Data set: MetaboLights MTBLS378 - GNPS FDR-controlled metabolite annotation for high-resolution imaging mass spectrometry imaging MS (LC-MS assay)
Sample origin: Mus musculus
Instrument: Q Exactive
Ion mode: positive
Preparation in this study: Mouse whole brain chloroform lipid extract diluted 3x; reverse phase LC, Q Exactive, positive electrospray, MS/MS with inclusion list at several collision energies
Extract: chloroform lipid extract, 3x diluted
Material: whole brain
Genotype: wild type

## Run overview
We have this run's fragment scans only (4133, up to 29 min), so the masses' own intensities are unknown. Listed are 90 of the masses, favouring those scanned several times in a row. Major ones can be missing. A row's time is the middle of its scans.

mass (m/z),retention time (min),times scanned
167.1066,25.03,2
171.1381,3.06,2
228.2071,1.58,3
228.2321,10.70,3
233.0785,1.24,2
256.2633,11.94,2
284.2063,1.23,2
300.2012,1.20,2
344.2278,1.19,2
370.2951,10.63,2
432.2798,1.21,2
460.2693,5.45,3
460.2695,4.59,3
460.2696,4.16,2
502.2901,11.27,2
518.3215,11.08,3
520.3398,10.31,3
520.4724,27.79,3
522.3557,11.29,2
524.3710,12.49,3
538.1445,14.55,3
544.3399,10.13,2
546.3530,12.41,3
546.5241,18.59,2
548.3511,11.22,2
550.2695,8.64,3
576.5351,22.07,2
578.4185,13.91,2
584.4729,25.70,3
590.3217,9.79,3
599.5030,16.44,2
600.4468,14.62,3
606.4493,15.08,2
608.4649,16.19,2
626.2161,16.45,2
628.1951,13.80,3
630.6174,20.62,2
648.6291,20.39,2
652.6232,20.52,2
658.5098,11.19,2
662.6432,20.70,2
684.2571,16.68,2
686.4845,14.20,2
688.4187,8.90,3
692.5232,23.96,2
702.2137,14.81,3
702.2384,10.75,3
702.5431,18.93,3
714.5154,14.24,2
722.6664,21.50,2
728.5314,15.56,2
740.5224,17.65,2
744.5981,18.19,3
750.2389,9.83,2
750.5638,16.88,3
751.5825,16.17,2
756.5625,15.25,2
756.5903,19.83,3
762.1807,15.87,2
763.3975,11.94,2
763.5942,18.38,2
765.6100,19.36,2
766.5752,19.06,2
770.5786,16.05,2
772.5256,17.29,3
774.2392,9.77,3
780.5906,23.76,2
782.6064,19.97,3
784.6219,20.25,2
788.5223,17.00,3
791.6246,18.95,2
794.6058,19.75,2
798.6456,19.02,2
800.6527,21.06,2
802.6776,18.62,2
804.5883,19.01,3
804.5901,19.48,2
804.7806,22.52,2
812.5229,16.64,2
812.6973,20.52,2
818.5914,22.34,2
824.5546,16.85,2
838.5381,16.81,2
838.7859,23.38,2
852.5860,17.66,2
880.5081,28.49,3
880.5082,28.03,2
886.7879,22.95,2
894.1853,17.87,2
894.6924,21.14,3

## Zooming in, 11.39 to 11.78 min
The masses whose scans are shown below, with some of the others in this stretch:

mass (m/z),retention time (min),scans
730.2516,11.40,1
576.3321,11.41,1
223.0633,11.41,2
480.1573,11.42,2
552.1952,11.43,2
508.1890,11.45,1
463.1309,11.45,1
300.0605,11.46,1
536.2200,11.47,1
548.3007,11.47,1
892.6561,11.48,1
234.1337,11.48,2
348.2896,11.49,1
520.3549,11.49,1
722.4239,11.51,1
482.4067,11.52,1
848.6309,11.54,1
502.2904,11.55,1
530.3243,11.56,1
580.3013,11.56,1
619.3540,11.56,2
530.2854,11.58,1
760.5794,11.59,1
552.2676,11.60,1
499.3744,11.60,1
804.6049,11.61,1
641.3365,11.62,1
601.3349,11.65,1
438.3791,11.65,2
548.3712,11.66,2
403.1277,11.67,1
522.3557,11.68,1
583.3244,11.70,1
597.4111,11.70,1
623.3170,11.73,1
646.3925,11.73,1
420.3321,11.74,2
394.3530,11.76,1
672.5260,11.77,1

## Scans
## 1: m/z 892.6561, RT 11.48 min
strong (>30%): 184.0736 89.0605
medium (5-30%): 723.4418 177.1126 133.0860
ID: Small ions: 133.0860 C6H13O3+, 89.0605 C4H9O2+. Possible markers: 133.0860 (polyethylene glycol unit), 89.0605 (polyethylene glycol unit).

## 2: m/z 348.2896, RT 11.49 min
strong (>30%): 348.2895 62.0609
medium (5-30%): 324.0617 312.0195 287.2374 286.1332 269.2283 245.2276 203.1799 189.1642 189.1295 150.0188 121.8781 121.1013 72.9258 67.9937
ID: Fragments are those of a N-acylethanolamine. Mass fits NAE 20:4, C22H37NO2, as [M+H]+.
Peak formulas, by exact mass:
  62.0609 C2H8NO+
  121.1013 C9H13+
  189.1642 C14H21+
  203.1799 C15H23+
  245.2276 C18H29+
  287.2374 C20H31O+ (C2H7NO lost)
  348.2895 C22H38NO2+ (precursor)

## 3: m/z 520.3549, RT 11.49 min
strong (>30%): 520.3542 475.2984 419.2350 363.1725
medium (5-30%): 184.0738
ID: Formula candidates: C30H51NO4P+ 0.41. Losses from the precursor: C2H7N to 475.2984.

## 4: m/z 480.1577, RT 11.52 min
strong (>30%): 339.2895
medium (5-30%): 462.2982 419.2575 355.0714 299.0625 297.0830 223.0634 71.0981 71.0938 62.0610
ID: Likely metal adduct ion.

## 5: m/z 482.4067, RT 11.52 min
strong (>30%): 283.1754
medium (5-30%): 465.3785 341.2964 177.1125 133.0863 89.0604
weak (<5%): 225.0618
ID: Likely formula C25H52O7 ([M+NH4]+, ion C25H56NO7+).
Ranked candidates for C25H52O7 [M+NH4]+:
  CCCCCCCCCCCCCOCCOCCOCCOCCOCCOCCO (28%)
  CCCCCCCCCCCC(C)OCCOCCOCCOCCOCCOCCO (in silico) (6%)
  none of these (66%)
Peak formulas, by exact mass:
  283.1754 C12H27O7+
  465.3785 C25H53O7+ (NH3 lost)

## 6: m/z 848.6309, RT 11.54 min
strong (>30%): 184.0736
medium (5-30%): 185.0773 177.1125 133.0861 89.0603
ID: Small ions: 133.0861 C6H13O3+, 89.0603 C4H9O2+. Possible markers: 133.0861 (polyethylene glycol unit), 89.0603 (polyethylene glycol unit).

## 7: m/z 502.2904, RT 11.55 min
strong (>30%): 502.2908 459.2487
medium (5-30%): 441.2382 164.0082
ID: Lipid LPE 18:1 (C23H46NO7P, [M+Na]+), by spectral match.
Peak formulas, by exact mass:
  164.0082 C2H8NNaO4P+
  441.2382 C21H39NaO6P+ (C2H7NO lost)
  459.2487 C21H41NaO7P+ (C2H5N lost)
  502.2908 C23H46NNaO7P+ (precursor)

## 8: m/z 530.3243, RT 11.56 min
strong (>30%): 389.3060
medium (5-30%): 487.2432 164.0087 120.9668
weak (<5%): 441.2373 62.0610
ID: LPE 22:4, C27H48NO7P, [M+H]+; lysophosphatidylethanolamine by its class-specific fragments.
Peak formulas, by exact mass:
  62.0610 C2H8NO+
  389.3060 C25H41O3+

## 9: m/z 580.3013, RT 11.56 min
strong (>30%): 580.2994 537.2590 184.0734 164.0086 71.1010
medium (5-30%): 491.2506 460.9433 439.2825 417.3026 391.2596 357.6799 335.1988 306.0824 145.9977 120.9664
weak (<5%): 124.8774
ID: Composition C28H48NNaO8P+; not identified further. Class: Glycerophospholipids.
Peak formulas, by exact mass:
  145.9977 C2H6NNaO3P+
  164.0086 C2H8NNaO4P+
  537.2590 C26H43NaO8P+ (C2H5N lost)
  580.2994 C28H48NNaO8P+ (precursor)

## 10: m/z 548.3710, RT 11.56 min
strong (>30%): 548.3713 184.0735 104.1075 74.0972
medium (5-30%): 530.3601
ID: lysophosphatidylcholine; LPC 20:2; C28H54NO7P; [M+H]+.
Peak formulas, by exact mass:
  74.0972 C4H12N+
  104.1075 C5H14NO+
  530.3601 C28H53NO6P+ (H2O lost)
  548.3713 C28H55NO7P+ (precursor)

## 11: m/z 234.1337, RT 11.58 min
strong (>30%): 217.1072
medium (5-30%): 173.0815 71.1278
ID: [M+NH4]+ of C10H16O5: Lactone G (AA-DEG), O=C1CCCCC(=O)OCCOCCO1, or an isomer much like it.
Ranked candidates for C10H16O5 [M+NH4]+:
  Lactone G (AA-DEG), O=C1CCCCC(=O)OCCOCCO1 (46%)
  none of these (54%)
Peak formulas, by exact mass:
  173.0815 C8H13O4+ (C2H7NO lost)
  217.1072 C10H17O5+ (NH3 lost)

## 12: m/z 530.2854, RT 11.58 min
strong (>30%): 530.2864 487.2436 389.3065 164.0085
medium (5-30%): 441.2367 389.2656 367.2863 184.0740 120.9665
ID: Ion formula probably C24H46NNaO8P+. Class: Glycerophospholipids.
Peak formulas, by exact mass:
  164.0085 C2H8NNaO4P+
  389.2656 C22H38NaO4+
  441.2367 C21H39NaO6P+ (C3H7NO2 lost)
  487.2436 C22H41NaO8P+ (C2H5N lost)
  530.2864 C24H46NNaO8P+ (precursor)

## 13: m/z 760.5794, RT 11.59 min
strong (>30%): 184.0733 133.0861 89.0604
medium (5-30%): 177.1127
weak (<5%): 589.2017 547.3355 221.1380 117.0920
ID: Small ions: 133.0861 C6H13O3+, 89.0604 C4H9O2+. Possible markers: 133.0861 (polyethylene glycol unit), 89.0604 (polyethylene glycol unit).

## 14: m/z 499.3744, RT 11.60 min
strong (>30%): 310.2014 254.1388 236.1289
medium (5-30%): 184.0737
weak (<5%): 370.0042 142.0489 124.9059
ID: Formula candidates: C27H51N2O6+ 0.62. Under C27H51N2O6+: fragment formulas: 310.2014 C17H28NO4+, 254.1388 C13H20NO4+, 236.1289 C13H18NO3+.

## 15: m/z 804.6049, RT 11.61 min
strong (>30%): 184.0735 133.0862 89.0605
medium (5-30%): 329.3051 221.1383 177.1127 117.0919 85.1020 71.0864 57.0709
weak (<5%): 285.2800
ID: Small ions: 133.0862 C6H13O3+, 89.0605 C4H9O2+, 85.1020 C6H13+. Possible markers: 133.0862 (polyethylene glycol unit), 89.0605 (polyethylene glycol unit).

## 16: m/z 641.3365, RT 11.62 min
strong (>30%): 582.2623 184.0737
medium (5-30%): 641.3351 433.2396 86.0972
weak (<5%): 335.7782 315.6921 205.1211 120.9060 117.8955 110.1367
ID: Losses from the precursor: C3H9N to 582.2623. Small ions: 86.0972 C5H12N+.

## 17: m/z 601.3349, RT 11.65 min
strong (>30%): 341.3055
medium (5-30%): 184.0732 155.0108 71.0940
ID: Tentatively the lipid LPI 18:0 (C27H53O12P, [M+H]+).
Peak formulas, by exact mass:
  155.0108 C3H8O5P+
  341.3055 C21H41O3+

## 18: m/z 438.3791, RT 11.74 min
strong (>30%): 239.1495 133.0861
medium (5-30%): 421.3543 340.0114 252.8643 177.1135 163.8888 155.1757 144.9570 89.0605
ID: Likely formula C23H48O6 ([M+NH4]+, ion C23H52NO6+). Class: Organooxygen compounds.
Ranked candidates for C23H48O6 [M+NH4]+:
  2-[2-[2-[2-(2-tridecoxyethoxy)ethoxy]ethoxy]ethoxy]ethanol, CCCCCCCCCCCCCOCCOCCOCCOCCOCCO (16%)
  CCCCCCCCCCCC(C)OCCOCCOCCOCCOCCO (in silico) (8%)
  CC(C)CC(C)CCCC(C)CCOCCOCCOCCOCCOCCO (3%)
  none of these (73%)
Peak formulas, by exact mass:
  239.1495 C10H23O6+
  421.3543 C23H49O6+ (NH3 lost)

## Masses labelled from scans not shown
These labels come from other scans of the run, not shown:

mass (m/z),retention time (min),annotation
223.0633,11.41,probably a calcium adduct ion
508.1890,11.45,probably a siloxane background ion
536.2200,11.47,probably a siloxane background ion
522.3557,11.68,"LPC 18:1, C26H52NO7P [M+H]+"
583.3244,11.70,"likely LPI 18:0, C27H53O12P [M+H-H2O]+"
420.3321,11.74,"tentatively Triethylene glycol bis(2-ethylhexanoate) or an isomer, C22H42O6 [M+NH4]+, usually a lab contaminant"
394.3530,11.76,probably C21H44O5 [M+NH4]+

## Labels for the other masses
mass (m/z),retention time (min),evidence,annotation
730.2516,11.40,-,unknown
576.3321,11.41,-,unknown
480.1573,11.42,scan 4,probably a metal adduct ion
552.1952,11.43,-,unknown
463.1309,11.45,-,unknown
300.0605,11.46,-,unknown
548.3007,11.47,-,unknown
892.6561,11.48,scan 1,unknown
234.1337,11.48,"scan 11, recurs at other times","Lactone G (AA-DEG) or an isomer, C10H16O5 [M+NH4]+, usually a lab contaminant (perhaps background, or a peak's tail)"
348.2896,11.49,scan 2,"NAE 20:4, C22H37NO2 [M+H]+"
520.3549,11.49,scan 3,unknown
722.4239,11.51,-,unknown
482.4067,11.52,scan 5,probably C25H52O7 [M+NH4]+
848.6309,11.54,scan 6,unknown
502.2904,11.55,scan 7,"putatively LPE 18:1, C23H46NO7P [M+Na]+"
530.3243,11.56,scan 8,"LPE 22:4, C27H48NO7P [M+H]+"
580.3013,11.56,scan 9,C28H48NNaO8P+
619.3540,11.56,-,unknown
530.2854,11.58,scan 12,tentatively C24H46NNaO8P+
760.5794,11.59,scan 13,unknown
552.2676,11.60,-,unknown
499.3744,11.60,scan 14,unknown
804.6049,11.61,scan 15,unknown
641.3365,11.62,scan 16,unknown
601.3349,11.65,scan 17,"tentatively LPI 18:0, C27H53O12P [M+H]+"
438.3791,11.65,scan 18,probably C23H48O6 [M+NH4]+
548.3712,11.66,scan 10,"LPC 20:2, C28H54NO7P [M+H]+"
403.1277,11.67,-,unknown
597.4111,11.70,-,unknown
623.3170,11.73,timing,probably [M+Na]+ of the molecule that gives 601.3349 (tentatively LPI 18:0)
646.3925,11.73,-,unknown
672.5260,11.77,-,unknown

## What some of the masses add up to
- At 11.65 min, 2 masses probably come from one molecule, tentatively LPI 18:0 (C27H53O12P): 601.3349 [M+H]+ and 623.3170 [M+Na]+.